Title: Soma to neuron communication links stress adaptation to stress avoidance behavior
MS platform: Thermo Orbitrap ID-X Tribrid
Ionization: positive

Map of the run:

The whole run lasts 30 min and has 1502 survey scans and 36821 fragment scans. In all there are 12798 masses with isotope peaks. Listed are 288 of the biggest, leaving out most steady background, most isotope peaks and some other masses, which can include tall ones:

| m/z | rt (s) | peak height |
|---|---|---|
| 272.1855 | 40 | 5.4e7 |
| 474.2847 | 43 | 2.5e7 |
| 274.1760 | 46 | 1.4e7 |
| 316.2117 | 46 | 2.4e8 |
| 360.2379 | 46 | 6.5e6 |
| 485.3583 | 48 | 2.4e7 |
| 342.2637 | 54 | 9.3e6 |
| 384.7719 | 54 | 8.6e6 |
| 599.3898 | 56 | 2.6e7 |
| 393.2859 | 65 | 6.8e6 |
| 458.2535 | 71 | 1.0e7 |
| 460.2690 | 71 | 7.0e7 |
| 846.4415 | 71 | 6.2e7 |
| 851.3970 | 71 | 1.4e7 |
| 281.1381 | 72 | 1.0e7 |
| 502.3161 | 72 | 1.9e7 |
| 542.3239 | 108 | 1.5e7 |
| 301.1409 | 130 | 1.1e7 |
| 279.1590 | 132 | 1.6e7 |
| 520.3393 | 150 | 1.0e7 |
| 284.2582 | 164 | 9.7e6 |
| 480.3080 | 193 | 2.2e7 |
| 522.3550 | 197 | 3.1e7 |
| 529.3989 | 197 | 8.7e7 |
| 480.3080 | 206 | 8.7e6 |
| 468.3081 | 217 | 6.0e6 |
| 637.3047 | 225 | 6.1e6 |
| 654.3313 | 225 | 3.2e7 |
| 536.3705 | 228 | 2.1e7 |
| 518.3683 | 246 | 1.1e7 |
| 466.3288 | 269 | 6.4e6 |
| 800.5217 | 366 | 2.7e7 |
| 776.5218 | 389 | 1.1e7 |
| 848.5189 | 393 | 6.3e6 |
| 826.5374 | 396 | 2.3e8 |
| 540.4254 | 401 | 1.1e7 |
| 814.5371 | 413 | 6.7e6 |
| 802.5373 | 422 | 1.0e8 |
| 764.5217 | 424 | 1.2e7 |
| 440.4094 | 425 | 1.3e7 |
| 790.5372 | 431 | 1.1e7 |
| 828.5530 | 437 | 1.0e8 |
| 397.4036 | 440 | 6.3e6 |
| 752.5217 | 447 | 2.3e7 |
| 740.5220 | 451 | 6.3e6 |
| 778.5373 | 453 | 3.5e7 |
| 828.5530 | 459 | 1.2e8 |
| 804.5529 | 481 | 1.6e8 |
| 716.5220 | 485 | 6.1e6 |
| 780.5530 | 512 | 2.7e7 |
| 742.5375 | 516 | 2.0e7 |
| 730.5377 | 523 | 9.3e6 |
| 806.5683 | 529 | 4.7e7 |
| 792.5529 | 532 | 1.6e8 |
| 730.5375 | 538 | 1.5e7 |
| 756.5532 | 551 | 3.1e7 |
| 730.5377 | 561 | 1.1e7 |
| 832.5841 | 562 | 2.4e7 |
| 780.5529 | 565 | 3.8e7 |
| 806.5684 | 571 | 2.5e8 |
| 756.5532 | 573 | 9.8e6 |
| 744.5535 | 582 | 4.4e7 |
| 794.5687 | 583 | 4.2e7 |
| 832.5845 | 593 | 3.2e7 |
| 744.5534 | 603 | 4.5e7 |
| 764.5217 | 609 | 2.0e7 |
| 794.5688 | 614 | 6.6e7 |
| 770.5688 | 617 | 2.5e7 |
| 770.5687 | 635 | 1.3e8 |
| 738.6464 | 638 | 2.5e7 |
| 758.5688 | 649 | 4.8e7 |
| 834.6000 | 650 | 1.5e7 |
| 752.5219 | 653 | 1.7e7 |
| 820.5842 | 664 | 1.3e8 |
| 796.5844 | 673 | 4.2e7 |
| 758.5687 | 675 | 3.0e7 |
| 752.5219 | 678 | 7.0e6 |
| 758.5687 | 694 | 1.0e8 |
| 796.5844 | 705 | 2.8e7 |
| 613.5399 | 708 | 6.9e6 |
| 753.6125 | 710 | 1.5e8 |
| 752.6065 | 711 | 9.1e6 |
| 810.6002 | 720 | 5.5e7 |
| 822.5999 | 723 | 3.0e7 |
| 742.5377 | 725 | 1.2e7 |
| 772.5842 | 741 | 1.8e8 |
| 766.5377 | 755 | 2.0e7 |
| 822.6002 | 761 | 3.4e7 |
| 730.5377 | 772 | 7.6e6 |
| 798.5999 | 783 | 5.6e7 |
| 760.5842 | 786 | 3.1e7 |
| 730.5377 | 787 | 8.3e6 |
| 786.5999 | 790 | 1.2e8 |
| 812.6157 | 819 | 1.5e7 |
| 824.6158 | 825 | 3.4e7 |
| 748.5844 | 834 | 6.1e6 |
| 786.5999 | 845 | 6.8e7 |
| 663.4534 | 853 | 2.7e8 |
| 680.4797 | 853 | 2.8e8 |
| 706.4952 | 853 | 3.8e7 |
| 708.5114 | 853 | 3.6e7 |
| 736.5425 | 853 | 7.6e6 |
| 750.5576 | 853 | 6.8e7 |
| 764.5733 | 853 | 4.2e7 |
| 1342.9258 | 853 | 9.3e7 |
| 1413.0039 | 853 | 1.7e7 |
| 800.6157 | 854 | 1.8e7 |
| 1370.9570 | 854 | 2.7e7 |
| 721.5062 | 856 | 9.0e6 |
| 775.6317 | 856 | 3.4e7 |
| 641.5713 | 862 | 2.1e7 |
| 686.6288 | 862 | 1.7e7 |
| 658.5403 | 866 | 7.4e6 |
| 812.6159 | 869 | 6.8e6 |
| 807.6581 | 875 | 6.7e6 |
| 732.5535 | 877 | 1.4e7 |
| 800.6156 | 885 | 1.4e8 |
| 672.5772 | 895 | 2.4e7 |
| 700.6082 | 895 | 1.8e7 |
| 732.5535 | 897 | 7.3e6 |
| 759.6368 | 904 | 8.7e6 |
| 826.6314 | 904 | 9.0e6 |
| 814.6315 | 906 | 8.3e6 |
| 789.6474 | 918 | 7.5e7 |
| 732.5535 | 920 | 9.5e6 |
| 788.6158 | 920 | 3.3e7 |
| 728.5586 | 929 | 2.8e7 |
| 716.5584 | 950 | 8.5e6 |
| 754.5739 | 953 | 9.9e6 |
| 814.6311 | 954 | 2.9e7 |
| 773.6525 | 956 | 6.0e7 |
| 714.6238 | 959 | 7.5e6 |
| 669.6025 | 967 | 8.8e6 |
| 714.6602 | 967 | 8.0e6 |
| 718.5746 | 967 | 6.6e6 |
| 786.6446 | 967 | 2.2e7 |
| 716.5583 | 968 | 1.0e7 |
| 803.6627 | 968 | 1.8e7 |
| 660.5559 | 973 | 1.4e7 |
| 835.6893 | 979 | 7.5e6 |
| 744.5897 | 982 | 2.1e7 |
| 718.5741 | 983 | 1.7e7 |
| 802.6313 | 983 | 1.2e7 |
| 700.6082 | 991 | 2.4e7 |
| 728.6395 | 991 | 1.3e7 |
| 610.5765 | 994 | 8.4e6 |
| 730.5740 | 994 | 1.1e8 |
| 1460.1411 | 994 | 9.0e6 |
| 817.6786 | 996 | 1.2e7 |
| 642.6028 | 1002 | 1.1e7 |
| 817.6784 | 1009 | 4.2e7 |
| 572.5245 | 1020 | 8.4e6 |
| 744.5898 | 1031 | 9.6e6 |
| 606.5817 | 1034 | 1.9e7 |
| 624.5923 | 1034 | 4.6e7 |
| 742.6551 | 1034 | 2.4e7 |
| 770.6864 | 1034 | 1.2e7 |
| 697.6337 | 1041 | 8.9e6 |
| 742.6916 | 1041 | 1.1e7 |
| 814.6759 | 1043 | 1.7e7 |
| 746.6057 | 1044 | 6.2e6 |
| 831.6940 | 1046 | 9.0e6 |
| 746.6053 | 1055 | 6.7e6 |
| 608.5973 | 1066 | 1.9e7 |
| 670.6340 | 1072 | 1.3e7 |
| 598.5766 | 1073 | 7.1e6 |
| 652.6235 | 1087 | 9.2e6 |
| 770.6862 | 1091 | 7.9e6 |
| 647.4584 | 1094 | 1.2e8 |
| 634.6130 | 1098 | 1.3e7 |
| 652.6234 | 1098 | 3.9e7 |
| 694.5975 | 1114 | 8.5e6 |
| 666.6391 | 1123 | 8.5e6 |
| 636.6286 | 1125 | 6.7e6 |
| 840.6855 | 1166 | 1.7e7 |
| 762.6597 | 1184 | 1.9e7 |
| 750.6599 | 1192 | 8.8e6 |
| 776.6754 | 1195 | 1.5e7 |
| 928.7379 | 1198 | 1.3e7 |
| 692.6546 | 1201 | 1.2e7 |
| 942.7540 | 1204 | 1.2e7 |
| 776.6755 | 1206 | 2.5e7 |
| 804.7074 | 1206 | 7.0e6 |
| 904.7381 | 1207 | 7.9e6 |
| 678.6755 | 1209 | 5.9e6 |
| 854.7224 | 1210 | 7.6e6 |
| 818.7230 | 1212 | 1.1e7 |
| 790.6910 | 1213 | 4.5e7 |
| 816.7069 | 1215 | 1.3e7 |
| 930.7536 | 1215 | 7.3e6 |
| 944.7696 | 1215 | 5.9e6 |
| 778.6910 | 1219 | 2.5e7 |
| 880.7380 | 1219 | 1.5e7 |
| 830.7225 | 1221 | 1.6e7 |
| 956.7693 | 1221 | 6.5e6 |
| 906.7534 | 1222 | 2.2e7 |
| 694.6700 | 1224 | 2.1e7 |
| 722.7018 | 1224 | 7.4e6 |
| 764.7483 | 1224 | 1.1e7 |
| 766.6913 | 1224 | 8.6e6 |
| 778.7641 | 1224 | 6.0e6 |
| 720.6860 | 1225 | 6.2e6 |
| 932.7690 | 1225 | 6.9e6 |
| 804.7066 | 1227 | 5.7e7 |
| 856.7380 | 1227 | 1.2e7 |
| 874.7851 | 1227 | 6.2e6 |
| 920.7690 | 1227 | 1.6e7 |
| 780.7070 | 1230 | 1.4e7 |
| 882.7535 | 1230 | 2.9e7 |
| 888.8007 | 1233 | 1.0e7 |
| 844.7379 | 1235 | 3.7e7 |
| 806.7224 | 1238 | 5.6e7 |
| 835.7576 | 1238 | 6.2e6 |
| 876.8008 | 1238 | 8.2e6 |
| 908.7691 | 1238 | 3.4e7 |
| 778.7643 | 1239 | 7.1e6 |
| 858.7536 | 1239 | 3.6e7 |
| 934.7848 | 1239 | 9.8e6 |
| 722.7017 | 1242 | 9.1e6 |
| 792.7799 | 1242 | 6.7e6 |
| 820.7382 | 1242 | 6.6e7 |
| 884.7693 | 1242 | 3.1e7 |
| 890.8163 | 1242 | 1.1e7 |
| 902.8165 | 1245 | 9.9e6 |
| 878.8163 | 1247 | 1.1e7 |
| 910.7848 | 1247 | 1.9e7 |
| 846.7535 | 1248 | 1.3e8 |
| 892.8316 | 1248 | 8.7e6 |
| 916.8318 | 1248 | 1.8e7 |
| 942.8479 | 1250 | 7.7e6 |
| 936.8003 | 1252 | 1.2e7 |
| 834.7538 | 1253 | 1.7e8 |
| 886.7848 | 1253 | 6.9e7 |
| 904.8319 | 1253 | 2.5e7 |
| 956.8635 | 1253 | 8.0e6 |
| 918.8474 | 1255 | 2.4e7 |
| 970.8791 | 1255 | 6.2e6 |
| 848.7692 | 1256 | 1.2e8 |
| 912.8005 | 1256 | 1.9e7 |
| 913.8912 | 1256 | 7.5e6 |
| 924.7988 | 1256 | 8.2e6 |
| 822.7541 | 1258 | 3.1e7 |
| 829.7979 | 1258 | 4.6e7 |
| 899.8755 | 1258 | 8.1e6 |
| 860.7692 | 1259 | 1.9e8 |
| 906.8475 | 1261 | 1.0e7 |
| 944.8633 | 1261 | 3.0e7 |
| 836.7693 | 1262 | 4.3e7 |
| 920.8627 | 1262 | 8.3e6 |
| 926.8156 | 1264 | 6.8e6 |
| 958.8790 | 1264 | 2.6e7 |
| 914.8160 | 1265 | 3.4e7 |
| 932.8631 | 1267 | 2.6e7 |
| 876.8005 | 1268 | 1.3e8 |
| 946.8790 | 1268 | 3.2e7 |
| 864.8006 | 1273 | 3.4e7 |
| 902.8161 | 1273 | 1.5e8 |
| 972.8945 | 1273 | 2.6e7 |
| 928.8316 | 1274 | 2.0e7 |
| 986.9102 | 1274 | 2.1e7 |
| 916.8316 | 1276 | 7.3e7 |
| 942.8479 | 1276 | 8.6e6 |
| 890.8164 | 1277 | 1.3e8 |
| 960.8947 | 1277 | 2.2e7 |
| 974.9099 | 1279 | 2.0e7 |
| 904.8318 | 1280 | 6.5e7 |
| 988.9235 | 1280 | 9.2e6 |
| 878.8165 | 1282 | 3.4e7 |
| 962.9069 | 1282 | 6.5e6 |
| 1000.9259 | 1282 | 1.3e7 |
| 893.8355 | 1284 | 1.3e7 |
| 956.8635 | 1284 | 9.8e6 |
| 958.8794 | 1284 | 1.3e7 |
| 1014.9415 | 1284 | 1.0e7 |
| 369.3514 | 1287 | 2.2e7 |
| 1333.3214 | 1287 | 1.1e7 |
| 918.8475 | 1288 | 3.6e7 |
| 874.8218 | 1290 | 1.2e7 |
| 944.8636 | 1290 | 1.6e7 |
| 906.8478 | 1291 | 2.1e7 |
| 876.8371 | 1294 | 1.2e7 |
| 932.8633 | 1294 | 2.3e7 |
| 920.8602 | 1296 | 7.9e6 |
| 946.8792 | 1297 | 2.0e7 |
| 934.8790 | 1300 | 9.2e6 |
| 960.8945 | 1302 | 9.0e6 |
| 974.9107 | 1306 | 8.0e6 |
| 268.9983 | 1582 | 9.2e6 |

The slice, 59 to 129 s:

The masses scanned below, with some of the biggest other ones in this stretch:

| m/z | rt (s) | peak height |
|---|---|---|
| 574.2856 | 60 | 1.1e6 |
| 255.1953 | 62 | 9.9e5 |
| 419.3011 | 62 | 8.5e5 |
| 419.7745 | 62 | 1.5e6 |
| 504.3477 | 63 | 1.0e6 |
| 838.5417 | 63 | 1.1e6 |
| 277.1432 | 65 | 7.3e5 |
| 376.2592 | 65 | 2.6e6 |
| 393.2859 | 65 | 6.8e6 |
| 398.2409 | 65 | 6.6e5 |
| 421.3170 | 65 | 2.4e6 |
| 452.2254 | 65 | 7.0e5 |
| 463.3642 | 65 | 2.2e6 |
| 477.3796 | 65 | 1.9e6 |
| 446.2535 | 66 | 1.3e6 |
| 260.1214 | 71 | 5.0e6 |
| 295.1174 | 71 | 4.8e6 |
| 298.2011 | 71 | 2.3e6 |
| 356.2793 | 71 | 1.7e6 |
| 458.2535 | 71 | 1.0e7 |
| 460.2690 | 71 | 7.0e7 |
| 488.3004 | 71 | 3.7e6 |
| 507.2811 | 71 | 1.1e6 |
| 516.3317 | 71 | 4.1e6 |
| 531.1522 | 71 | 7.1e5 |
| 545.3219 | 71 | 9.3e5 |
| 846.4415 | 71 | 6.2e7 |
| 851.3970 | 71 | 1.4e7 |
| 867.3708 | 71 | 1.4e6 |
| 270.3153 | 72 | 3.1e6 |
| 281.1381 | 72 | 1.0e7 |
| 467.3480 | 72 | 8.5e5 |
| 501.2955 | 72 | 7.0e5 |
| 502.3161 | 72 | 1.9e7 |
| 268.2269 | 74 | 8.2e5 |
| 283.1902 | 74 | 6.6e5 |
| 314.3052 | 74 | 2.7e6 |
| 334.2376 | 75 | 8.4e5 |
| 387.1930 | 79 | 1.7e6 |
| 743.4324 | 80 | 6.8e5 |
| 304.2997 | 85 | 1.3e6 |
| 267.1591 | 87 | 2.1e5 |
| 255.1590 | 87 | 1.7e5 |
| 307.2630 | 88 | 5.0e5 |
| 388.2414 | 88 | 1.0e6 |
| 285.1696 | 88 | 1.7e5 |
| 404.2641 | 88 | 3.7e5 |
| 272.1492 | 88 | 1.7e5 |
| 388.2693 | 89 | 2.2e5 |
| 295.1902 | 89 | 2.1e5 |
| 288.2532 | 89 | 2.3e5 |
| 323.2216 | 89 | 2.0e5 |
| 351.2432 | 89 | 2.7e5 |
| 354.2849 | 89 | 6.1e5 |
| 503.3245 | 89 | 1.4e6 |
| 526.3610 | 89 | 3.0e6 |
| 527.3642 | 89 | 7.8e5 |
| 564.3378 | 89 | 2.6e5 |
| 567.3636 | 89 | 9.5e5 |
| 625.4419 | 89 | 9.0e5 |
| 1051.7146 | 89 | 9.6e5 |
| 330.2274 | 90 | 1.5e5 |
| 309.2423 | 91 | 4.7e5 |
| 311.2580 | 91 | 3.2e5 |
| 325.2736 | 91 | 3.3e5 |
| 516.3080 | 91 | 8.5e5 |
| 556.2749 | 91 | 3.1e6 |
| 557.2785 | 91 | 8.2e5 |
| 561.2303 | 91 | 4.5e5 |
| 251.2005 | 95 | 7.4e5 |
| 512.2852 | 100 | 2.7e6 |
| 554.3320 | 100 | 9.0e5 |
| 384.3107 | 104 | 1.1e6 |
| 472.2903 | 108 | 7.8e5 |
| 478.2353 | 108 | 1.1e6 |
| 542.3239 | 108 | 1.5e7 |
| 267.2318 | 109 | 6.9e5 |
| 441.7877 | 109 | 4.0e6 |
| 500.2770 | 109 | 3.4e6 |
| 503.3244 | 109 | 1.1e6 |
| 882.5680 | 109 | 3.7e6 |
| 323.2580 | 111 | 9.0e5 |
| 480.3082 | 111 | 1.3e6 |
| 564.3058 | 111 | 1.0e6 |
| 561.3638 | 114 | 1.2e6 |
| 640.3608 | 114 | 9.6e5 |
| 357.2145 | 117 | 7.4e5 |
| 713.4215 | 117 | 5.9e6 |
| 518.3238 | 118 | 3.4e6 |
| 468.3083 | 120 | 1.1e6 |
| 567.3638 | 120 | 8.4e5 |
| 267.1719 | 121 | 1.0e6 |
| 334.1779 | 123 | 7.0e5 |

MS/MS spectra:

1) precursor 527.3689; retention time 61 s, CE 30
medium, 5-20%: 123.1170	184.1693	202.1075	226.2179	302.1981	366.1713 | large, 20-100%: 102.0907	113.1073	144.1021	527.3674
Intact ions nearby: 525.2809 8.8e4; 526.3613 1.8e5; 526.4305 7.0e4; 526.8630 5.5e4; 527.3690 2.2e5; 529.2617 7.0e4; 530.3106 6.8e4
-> Tentative composition C28H51N2O7+. (p = 0.78).
Fragment ions:
102.0907 C5H12NO+
113.1073 C6H13N2+
123.1170 C9H15+
144.1021 C7H14NO2+
184.1693 C11H22NO+
202.1075 C9H16NO4+
527.3674 C28H51N2O7+ precursor

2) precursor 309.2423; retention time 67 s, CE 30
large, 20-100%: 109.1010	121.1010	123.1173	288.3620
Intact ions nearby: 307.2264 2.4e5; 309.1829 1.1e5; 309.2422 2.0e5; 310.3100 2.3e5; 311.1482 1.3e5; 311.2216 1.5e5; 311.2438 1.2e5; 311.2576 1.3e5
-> Ion formula C19H33O3+; adduct and structure open. (p = 0.97).
Fragment ions:
109.1010 C8H13+
121.1010 C9H13+
123.1173 C9H15+

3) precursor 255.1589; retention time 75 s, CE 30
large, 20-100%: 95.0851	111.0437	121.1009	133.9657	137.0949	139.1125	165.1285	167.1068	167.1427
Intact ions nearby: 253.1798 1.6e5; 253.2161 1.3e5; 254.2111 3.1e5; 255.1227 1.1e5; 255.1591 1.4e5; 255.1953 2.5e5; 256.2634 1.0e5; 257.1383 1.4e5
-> Tentative composition C14H23O4+. This scan alone may not settle the call. (p = 0.73) The spectrum may be mixed.
Fragment ions:
95.0851 C7H11+
111.0437 C6H7O2+
121.1009 C9H13+
137.0949 C9H13O+
139.1125 C9H15O+
167.1068 C10H15O2+ (C4H8O2 lost)
167.1427 C11H19O+ (C3H4O3 lost)

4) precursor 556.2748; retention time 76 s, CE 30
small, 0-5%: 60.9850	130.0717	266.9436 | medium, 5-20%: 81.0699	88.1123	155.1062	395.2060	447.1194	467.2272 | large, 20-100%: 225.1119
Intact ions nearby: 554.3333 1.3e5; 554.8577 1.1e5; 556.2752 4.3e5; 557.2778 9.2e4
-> C27H42NO11+; most likely C27H38O11 as [M+NH4]+. No structure assigned. (p = 0.84). Likely class: Carboxylic acids and derivatives.
Fragment ions:
81.0699 C6H9+
155.1062 C9H15O2+
225.1119 C12H17O4+
395.2060 C21H31O7+
467.2272 C24H35O9+ (C3H7NO2 lost)
Candidates for C27H38O11 [M+NH4]+, with the chance of each:
C=CC(=O)OCC(CC)(COCCC(=O)OCC(CC)(COC(=O)C=C)COC(=O)C=C)COC(=O)C=C, p=0.46
C=CC(=O)OCCC(=O)OCC(CC)(COCC(CC)(COC(=O)C=C)COC(=O)C=C)COC(=O)C=C (in silico), p=0.04
other, p=0.50

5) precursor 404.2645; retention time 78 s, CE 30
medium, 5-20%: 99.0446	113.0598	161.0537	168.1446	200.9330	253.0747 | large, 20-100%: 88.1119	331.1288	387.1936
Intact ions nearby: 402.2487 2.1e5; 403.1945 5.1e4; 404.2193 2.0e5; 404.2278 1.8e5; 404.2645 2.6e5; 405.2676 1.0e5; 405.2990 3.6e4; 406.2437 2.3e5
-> Tentative composition C20H38NO7+. This scan alone may not settle the call. Much of the strong signal is not assigned to this ion. The spectrum may be mixed.

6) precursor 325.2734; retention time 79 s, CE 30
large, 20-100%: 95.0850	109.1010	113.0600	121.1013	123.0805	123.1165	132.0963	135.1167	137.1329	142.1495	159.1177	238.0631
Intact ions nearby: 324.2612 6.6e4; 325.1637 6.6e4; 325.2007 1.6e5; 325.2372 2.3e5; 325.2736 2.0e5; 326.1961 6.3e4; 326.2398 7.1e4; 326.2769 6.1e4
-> C20H37O3+; most likely C20H36O3 as [M+H]+. No structure assigned. (p = 0.84) The spectrum may be mixed.
Fragment ions:
95.0850 C7H11+
109.1010 C8H13+
113.0600 C6H9O2+
121.1013 C9H13+
123.0805 C8H11O+
123.1165 C9H15+
135.1167 C10H15+
137.1329 C10H17+

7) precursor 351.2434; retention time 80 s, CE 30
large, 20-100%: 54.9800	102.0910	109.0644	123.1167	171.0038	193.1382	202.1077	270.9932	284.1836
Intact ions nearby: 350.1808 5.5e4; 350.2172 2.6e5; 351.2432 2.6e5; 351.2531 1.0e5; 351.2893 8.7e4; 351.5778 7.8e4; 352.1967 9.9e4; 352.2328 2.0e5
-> Small ions: 123.1167 C9H15+, 109.0644 C7H9O+, 102.0910 C5H12NO+. No confident formula. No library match. The spectrum may be mixed.

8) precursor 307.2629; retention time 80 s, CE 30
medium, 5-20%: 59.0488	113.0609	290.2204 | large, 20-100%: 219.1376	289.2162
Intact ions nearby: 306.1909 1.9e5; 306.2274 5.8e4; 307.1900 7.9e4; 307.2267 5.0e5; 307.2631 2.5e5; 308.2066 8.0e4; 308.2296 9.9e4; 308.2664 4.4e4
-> Ion formula C20H35O2+; adduct and structure open. This scan alone may not settle the call. Much of the strong signal is not assigned to this ion. The spectrum may be mixed.

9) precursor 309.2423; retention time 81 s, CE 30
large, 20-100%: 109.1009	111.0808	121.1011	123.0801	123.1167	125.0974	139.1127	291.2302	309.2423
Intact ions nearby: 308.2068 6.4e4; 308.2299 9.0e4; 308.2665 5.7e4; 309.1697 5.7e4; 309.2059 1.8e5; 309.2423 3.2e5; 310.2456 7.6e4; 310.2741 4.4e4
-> Ion formula C19H33O3+; adduct and structure open. (p = 0.99) The spectrum may be mixed.
Fragment ions:
109.1009 C8H13+
111.0808 C7H11O+
121.1011 C9H13+
123.0801 C8H11O+
123.1167 C9H15+
309.2423 C19H33O3+ precursor
Candidates for C19H32O3 [M+H]+, with the chance of each:
10-(3,4-dimethyl-5-propylfuran-2-yl)decanoic acid, CCCc1oc(CCCCCCCCCC(=O)O)c(C)c1C, p=0.11
11-(5-ethyl-3,4-dimethylfuran-2-yl)undecanoic acid, CCc1oc(CCCCCCCCCCC(=O)O)c(C)c1C, p=0.04
3-Methyl-5-propyl-2-furanundecanoic acid, CCCc1cc(C)c(CCCCCCCCCCC(=O)O)o1, p=0.03
other, p=0.82

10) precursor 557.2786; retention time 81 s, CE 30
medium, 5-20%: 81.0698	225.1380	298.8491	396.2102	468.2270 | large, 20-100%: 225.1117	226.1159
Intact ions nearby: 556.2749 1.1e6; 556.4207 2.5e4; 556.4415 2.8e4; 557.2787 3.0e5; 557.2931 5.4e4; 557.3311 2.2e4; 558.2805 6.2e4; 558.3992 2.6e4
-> C27H42NO11+; most likely C27H38O11 as [M+NH4]+. No structure assigned. (p = 0.80) Likely class: Carboxylic acids and derivatives. What was isolated is the M+1 isotope of that ion.

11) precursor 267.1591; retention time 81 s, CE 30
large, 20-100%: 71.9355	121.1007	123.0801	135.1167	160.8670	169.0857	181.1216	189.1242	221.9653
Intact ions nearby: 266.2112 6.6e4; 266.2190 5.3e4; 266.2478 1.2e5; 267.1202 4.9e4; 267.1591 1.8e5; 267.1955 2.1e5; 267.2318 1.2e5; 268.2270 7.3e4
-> Ion formula C15H23O4+; adduct and structure open. (p = 0.91).
Fragment ions:
121.1007 C9H13+
123.0801 C8H11O+
135.1167 C10H15+
169.0857 C9H13O3+ (C6H10O lost)
181.1216 C11H17O2+ (C4H6O2 lost)
Candidates for C15H22O4 [M+H]+, with the chance of each:
CC(=O)C=CC12OC1(C)C(OC(C)=O)CCC2(C)C, p=0.16
C=C(C)C(=O)OC1C(C)CC2C(C)C(=O)OC1C2C, p=0.04
other, p=0.80

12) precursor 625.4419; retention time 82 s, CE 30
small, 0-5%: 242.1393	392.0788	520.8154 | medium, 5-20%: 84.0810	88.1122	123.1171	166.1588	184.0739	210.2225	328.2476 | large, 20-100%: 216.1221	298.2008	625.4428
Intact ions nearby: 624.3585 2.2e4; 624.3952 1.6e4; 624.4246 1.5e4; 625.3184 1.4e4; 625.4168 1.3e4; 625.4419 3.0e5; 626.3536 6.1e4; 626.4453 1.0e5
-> Small ions: 166.1588 C11H20N+, 123.1171 C9H15+, 88.1122 C5H14N+, 84.0810 C5H10N+. Possible markers: 84.0810 (lysine or pipecolate immonium). No confident formula. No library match.

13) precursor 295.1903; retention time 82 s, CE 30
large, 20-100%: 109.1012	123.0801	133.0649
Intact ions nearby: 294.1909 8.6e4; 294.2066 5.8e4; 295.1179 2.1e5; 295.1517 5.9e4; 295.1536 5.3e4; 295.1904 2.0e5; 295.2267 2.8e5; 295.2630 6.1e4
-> Ion formula C17H27O4+; adduct and structure open. (p = 0.96).
Fragment ions:
109.1012 C8H13+
123.0801 C8H11O+
133.0649 C9H9O+

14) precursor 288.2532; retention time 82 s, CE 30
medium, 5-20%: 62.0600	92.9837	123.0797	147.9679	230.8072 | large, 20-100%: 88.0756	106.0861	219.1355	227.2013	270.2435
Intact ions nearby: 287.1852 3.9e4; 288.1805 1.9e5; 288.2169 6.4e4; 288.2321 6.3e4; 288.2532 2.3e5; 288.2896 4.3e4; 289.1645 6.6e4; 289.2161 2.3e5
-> Lauryl diethanolamide, CCCCCCCCCCCC(=O)N(CCO)CCO or a close isomer (C16H33NO3, [M+H]+). (p = 0.93). Likely class: Fatty Acyls.
Fragment ions:
62.0600 C2H8NO+
88.0756 C4H10NO+
106.0861 C4H12NO2+
123.0797 C8H11O+
Candidates for C16H33NO3 [M+H]+, with the chance of each:
Lauryl diethanolamide, CCCCCCCCCCCC(=O)N(CCO)CCO, p=0.15
other, p=0.85

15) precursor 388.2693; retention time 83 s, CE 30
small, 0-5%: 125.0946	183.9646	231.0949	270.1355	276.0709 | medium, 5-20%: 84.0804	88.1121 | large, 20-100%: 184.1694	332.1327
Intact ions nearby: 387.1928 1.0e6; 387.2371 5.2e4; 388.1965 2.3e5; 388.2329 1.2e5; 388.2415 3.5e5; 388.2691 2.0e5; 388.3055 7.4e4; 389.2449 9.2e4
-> Ranked ion formulas (unconfirmed): C20H38NO6+, score 0.76. Assuming C20H38NO6+: fragments: 184.1694 C11H22NO+, 88.1121 C5H14N+, 84.0804 C5H10N+. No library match. The spectrum may be mixed.

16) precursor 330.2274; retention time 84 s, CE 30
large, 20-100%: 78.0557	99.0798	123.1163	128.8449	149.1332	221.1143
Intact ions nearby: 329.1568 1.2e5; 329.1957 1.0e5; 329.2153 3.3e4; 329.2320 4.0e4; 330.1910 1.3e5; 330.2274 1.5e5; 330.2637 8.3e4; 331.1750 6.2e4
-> Tentative composition C17H32NO5+. (p = 0.77) The spectrum may be mixed.
Fragment ions:
78.0557 C2H8NO2+
99.0798 C6H11O+
123.1163 C9H15+

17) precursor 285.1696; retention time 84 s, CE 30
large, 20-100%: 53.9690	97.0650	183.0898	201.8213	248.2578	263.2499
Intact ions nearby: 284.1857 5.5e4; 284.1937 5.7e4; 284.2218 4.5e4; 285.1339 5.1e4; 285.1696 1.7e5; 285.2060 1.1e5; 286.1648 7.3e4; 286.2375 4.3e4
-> Ion formula C15H25O5+; adduct and structure open. This scan alone may not settle the call. Much of the strong signal is not assigned to this ion. The spectrum may be mixed.

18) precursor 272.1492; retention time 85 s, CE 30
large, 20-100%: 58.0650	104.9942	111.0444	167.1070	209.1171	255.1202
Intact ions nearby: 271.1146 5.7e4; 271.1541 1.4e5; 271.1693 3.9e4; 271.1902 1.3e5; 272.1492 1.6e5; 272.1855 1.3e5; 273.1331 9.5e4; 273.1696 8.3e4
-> Tentative composition C13H22NO5+. (p = 0.71) The spectrum may be mixed.
Fragment ions:
111.0444 C6H7O2+
167.1070 C10H15O2+
209.1171 C12H17O3+ (CH5NO2 lost)

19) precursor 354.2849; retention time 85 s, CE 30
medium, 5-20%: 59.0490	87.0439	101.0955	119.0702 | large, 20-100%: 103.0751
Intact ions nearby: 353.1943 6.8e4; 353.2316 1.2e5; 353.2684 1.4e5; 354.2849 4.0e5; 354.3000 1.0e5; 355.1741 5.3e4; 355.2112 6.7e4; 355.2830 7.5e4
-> C17H40NO6+; most likely C17H36O6 as [M+NH4]+. No structure assigned. (p = 0.94). Likely class: Organooxygen compounds.
Fragment ions:
59.0490 C3H7O+
87.0439 C4H7O2+
101.0955 C6H13O+
103.0751 C5H11O2+
119.0702 C5H11O3+
Candidates for C17H36O6 [M+NH4]+, with the chance of each:
CCCCOCCOCCOCOCCOCCOCCCC, p=0.42
other, p=0.58

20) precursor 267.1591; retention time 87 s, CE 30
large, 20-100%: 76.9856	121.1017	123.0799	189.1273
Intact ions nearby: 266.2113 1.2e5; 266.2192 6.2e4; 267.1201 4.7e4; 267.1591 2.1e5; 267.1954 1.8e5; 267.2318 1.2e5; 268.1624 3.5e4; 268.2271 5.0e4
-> Ion formula C15H23O4+; adduct and structure open. (p = 0.98).
Fragment ions:
121.1017 C9H13+
123.0799 C8H11O+
189.1273 C13H17O+ (C2H6O3 lost)
Candidates for C15H22O4 [M+H]+, with the chance of each:
CC(=O)C=CC12OC1(C)C(OC(C)=O)CCC2(C)C, p=0.18
[2-ethyl-3-oxo-2-[(E)-3-oxohex-4-enyl]cyclopentyl] acetate, CC=CC(=O)CCC1(CC)C(=O)CCC1OC(C)=O, p=0.05
other, p=0.77

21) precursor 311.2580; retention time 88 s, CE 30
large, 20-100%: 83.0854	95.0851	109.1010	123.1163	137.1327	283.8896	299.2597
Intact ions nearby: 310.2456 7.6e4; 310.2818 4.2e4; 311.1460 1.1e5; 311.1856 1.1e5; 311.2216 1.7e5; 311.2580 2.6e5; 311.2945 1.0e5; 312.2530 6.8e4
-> Ion formula C19H35O3+; adduct and structure open. (p = 0.96).
Fragment ions:
83.0854 C6H11+
95.0851 C7H11+
109.1010 C8H13+
123.1163 C9H15+
137.1327 C10H17+

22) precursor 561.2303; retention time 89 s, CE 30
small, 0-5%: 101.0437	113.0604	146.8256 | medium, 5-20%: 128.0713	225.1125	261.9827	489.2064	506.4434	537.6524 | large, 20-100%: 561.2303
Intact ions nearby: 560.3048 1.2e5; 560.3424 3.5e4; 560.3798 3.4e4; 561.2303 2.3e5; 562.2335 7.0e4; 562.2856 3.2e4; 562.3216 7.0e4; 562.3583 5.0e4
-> This mass peaks at the same time as that of scan 4, and together they fit one molecule, C27H38O11, as [M+NH4]+ there and [M+Na]+ here. The ion is then C27H38NaO11+.

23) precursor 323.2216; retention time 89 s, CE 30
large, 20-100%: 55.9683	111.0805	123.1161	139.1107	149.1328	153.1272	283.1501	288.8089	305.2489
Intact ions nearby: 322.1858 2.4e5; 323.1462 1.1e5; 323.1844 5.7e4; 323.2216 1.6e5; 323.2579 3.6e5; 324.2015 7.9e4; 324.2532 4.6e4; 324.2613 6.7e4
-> Ion formula C19H31O4+; adduct and structure open. This scan alone may not settle the call. (p = 0.97) The spectrum may be mixed.
Fragment ions:
111.0805 C7H11O+
123.1161 C9H15+
139.1107 C9H15O+
149.1328 C11H17+
153.1272 C10H17O+

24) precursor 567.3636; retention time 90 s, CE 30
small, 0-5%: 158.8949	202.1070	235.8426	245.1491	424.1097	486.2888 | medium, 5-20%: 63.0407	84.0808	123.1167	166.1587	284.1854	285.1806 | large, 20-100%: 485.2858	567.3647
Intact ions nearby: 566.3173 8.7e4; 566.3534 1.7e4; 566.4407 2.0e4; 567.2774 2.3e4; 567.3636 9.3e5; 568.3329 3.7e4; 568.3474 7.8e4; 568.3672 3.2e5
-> Tentative composition C30H51N2O8+. This scan alone may not settle the call. (p = 0.73).
Fragment ions:
84.0808 C5H10N+
123.1167 C9H15+
166.1587 C11H20N+
202.1070 C9H16NO4+
245.1491 C11H21N2O4+
284.1854 C15H26NO4+
285.1806 C14H25N2O4+
485.2858 C24H41N2O8+ (C6H10 lost)
567.3647 C30H51N2O8+ precursor

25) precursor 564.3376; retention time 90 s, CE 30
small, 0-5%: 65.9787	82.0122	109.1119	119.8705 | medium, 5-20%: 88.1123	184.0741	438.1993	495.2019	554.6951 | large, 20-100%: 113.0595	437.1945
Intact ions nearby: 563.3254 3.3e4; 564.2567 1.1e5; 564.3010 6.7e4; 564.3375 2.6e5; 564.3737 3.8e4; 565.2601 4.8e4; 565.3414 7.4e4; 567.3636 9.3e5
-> Tentative composition C27H50NO11+. This scan alone may not settle the call. (p = 0.88).
Fragment ions:
88.1123 C5H14N+
113.0595 C6H9O2+

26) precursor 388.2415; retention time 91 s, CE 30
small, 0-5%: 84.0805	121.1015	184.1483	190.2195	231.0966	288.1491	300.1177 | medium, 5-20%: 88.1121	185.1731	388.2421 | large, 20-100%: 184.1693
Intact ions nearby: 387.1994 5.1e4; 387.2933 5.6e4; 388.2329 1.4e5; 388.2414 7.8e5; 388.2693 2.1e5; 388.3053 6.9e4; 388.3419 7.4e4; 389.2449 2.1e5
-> Small ions: 88.1121 C5H14N+. Ranked ion formulas (unconfirmed): C22H34N3OS+, score 0.39. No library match.

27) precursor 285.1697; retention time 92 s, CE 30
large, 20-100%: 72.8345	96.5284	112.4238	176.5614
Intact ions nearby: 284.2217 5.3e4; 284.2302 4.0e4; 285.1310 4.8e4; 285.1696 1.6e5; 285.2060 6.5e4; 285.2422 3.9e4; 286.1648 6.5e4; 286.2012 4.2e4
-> Ion formula C15H25O5+; adduct and structure open. This scan alone may not settle the call. Much of the strong signal is not assigned to this ion. The spectrum may be mixed.

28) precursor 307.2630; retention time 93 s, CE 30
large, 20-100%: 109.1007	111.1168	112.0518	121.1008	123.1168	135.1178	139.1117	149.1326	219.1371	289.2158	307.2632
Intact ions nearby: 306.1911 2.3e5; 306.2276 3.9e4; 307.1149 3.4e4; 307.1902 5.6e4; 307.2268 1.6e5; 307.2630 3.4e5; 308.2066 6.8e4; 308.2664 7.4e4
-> Ion formula C20H35O2+; adduct and structure open. (p = 0.99).
Fragment ions:
109.1007 C8H13+
111.1168 C8H15+
121.1008 C9H13+
123.1168 C9H15+
139.1117 C9H15O+
149.1326 C11H17+
307.2632 C20H35O2+ precursor
Candidates for C20H34O2 [M+H]+, with the chance of each:
Crinitol, CC(C)=CCCC(C)=CC(O)CC(C)=CCCC(C)=CCO, p=0.20
other, p=0.80

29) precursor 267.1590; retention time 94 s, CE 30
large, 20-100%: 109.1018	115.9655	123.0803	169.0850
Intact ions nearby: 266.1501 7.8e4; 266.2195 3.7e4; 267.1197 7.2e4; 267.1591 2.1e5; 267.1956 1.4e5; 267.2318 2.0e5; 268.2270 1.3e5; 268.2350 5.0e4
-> Ion formula C15H23O4+; adduct and structure open. (p = 0.98).
Fragment ions:
109.1018 C8H13+
123.0803 C8H11O+
169.0850 C9H13O3+ (C6H10O lost)

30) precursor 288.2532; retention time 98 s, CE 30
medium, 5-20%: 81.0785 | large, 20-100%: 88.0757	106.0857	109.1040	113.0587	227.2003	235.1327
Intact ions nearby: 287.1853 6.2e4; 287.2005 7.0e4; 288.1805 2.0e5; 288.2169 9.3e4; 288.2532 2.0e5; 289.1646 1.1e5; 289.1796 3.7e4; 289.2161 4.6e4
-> Lauryl diethanolamide, CCCCCCCCCCCC(=O)N(CCO)CCO or a close isomer (C16H33NO3, [M+H]+). (p = 0.95). Likely class: Fatty Acyls.
Fragment ions:
88.0757 C4H10NO+
106.0857 C4H12NO2+
113.0587 C6H9O2+
227.2003 C14H27O2+ (C2H7NO lost)
Candidates for C16H33NO3 [M+H]+, with the chance of each:
Lauryl diethanolamide, CCCCCCCCCCCC(=O)N(CCO)CCO, p=0.15
other, p=0.85

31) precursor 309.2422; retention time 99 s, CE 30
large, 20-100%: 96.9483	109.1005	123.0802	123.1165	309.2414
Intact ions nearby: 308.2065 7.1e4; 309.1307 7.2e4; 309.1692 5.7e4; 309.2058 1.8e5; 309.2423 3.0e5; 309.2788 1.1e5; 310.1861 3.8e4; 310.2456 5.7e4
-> Ion formula C19H33O3+; adduct and structure open. (p = 0.94).
Fragment ions:
109.1005 C8H13+
123.0802 C8H11O+
123.1165 C9H15+
309.2414 C19H33O3+ precursor
Candidates for C19H32O3 [M+H]+, with the chance of each:
CCCCC(CC)CC1(CC)C=C(CC)C(=CC(=O)OC)O1, p=0.26
CCC1CC(CC(=O)OC2(CC)CC3CCC2C3)C(CC)O1, p=0.04
ethyl 2-cyclohexylidene-3-oxoundecanoate, CCCCCCCCC(=O)C(C(=O)OCC)=C1CCCCC1, p=0.03
CC(C)=CCCC(C)=CCCC1(C)OC(C(C)(C)C)OC1=O, p=0.03
other, p=0.64

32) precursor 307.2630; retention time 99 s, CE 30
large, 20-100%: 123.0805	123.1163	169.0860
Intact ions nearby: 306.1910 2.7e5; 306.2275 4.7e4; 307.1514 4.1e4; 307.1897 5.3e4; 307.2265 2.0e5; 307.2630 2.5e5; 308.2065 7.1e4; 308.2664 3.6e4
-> Ion formula C20H35O2+; adduct and structure open. (p = 0.97). Likely class: Prenol lipids.
Fragment ions:
123.0805 C8H11O+
123.1163 C9H15+

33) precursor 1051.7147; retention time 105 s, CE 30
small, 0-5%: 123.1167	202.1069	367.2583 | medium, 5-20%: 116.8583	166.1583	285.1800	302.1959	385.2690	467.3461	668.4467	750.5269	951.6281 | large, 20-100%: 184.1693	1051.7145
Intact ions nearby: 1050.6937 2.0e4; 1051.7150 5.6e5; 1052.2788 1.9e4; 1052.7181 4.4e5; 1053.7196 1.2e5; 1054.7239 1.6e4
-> Small ions: 166.1583 C11H20N+, 123.1167 C9H15+. No confident formula. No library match.

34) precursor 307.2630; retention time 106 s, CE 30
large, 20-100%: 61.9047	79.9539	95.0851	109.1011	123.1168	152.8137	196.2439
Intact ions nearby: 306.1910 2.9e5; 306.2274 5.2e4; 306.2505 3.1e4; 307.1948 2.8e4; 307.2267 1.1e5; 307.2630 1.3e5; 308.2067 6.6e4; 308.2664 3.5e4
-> Ion formula C20H35O2+; adduct and structure open. Much of the strong signal is not assigned to this ion. The spectrum may be mixed.

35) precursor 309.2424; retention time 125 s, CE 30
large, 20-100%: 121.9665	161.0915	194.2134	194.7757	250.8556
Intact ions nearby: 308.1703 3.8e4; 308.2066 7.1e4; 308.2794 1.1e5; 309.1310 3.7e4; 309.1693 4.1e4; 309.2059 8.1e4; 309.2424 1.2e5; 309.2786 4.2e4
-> Ion formula C19H33O3+; adduct and structure open. This scan alone may not settle the call. Much of the strong signal is not assigned to this ion. The spectrum may be mixed.

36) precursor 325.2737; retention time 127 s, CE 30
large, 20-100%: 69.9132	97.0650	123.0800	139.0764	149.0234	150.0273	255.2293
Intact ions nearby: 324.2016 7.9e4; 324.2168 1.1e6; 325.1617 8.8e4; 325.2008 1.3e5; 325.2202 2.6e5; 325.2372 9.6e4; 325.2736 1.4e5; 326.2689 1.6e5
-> Tentative composition C20H37O3+. This scan alone may not settle the call. The spectrum may be mixed.

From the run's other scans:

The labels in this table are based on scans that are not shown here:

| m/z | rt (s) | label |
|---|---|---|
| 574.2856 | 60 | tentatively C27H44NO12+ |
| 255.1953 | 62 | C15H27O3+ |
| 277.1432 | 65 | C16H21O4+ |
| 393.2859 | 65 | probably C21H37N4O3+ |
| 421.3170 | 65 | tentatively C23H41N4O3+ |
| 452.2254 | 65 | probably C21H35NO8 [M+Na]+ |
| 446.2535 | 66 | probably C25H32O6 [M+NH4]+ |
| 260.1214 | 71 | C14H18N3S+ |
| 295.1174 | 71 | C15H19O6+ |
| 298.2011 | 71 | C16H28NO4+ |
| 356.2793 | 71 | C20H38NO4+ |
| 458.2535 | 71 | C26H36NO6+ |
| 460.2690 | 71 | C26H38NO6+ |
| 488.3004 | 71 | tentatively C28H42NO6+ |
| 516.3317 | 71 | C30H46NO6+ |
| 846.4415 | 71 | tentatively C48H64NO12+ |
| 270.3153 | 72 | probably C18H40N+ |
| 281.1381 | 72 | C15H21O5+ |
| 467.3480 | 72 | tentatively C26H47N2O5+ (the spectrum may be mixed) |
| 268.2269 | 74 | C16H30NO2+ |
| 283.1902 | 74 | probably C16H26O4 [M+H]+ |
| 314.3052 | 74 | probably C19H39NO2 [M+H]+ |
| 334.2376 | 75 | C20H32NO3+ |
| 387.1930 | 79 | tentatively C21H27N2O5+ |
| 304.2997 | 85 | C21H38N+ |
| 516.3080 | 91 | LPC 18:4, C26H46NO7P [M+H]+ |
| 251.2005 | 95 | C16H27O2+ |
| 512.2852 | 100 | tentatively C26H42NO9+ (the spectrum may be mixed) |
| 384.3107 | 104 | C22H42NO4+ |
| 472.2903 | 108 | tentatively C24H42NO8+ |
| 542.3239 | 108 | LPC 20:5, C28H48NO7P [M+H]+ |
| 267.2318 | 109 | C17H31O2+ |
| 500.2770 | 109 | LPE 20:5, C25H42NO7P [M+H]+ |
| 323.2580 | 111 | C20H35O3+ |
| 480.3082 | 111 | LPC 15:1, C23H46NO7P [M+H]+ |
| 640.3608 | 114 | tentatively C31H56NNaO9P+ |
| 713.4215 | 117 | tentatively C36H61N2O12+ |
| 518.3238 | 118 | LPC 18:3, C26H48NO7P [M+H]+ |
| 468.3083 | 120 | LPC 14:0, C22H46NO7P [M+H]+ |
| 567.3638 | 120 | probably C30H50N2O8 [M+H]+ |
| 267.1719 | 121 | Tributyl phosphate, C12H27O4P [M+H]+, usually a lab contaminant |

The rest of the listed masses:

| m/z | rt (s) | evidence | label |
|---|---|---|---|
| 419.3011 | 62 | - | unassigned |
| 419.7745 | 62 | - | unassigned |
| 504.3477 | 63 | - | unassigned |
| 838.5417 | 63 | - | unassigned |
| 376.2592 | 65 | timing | probably [M+H]+ of the molecule that gives 393.2859 (C21H33N3O3) |
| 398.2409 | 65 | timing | probably [M+Na]+ of the molecule that gives 393.2859 (C21H33N3O3) |
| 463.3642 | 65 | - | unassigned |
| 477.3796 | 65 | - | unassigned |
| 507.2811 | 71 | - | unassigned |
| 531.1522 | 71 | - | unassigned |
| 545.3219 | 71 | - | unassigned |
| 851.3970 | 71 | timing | probably [M+Na]+ of the molecule that gives 846.4415 (tentatively C48H60O12) |
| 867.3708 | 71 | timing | probably [M+K]+ of the molecule that gives 846.4415 (tentatively C48H60O12) |
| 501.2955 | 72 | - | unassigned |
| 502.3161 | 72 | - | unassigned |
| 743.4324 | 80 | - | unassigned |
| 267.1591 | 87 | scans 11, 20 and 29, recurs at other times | C15H23O4+ (perhaps background, or a peak's tail) |
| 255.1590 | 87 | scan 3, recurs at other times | tentatively C14H23O4+ (the spectrum may be mixed) (perhaps background, or a peak's tail) |
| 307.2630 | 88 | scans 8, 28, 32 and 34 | probably C20H35O2+ (the spectrum may be mixed) |
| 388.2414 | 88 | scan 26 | unassigned |
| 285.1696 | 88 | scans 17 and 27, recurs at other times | probably C15H25O5+ (the spectrum may be mixed) (perhaps background, or a peak's tail) |
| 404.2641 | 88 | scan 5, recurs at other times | tentatively C20H38NO7+ (the spectrum may be mixed) (perhaps background, or a peak's tail) |
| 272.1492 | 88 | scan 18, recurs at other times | tentatively C13H22NO5+ (the spectrum may be mixed) (perhaps background, or a peak's tail) |
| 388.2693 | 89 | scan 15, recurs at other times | unassigned (perhaps background, or a peak's tail) |
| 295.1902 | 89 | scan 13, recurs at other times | C17H27O4+ (perhaps background, or a peak's tail) |
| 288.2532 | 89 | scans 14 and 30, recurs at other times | Lauryl diethanolamide or an isomer, C16H33NO3 [M+H]+, usually a lab contaminant (perhaps background, or a peak's tail) |
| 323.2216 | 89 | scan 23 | probably C19H31O4+ (the spectrum may be mixed) |
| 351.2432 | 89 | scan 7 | unassigned |
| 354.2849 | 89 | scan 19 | probably C17H36O6 [M+NH4]+ |
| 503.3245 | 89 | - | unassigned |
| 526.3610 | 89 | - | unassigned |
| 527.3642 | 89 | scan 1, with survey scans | probably an isotope peak of 526.3610, and not the ion that its scan alone suggests |
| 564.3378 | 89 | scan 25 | tentatively C27H50NO11+ |
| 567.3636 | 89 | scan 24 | tentatively C30H51N2O8+ |
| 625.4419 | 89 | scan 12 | unassigned |
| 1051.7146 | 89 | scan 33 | unassigned |
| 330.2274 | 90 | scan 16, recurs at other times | tentatively C17H32NO5+ (the spectrum may be mixed) (perhaps background, or a peak's tail) |
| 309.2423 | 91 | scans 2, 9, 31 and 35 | C19H33O3+ |
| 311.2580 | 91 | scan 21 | C19H35O3+ |
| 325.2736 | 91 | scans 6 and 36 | probably C20H36O3 [M+H]+ (the spectrum may be mixed) |
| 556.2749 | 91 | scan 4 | probably C27H38O11 [M+NH4]+ |
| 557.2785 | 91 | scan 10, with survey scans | probably an isotope peak of 556.2749 |
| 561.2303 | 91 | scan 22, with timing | probably [M+Na]+ of the molecule that gives 556.2749 (C27H38O11) |
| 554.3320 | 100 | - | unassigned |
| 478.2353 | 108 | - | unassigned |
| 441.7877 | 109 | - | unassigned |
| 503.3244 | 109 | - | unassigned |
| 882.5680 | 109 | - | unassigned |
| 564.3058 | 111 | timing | probably [M+Na]+ of the molecule that gives 542.3239 (LPC 20:5) |
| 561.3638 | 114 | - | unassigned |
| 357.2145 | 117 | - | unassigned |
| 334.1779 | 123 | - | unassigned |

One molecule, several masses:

- At 65 s, 3 masses probably come from one molecule, C21H33N3O3: 393.2859 [M+NH4]+, 376.2592 [M+H]+ and 398.2409 [M+Na]+.
- At 71 s, 3 masses probably come from one molecule, C48H60O12: 846.4415 [M+NH4]+, 851.3970 [M+Na]+ and 867.3708 [M+K]+.
- At 91 s, 2 masses probably come from one molecule, C27H38O11: 556.2749 [M+NH4]+ and 561.2303 [M+Na]+.
- At 108 s, 2 masses probably come from one molecule, LPC 20:5 (C28H48NO7P): 542.3239 [M+H]+ and 564.3058 [M+Na]+.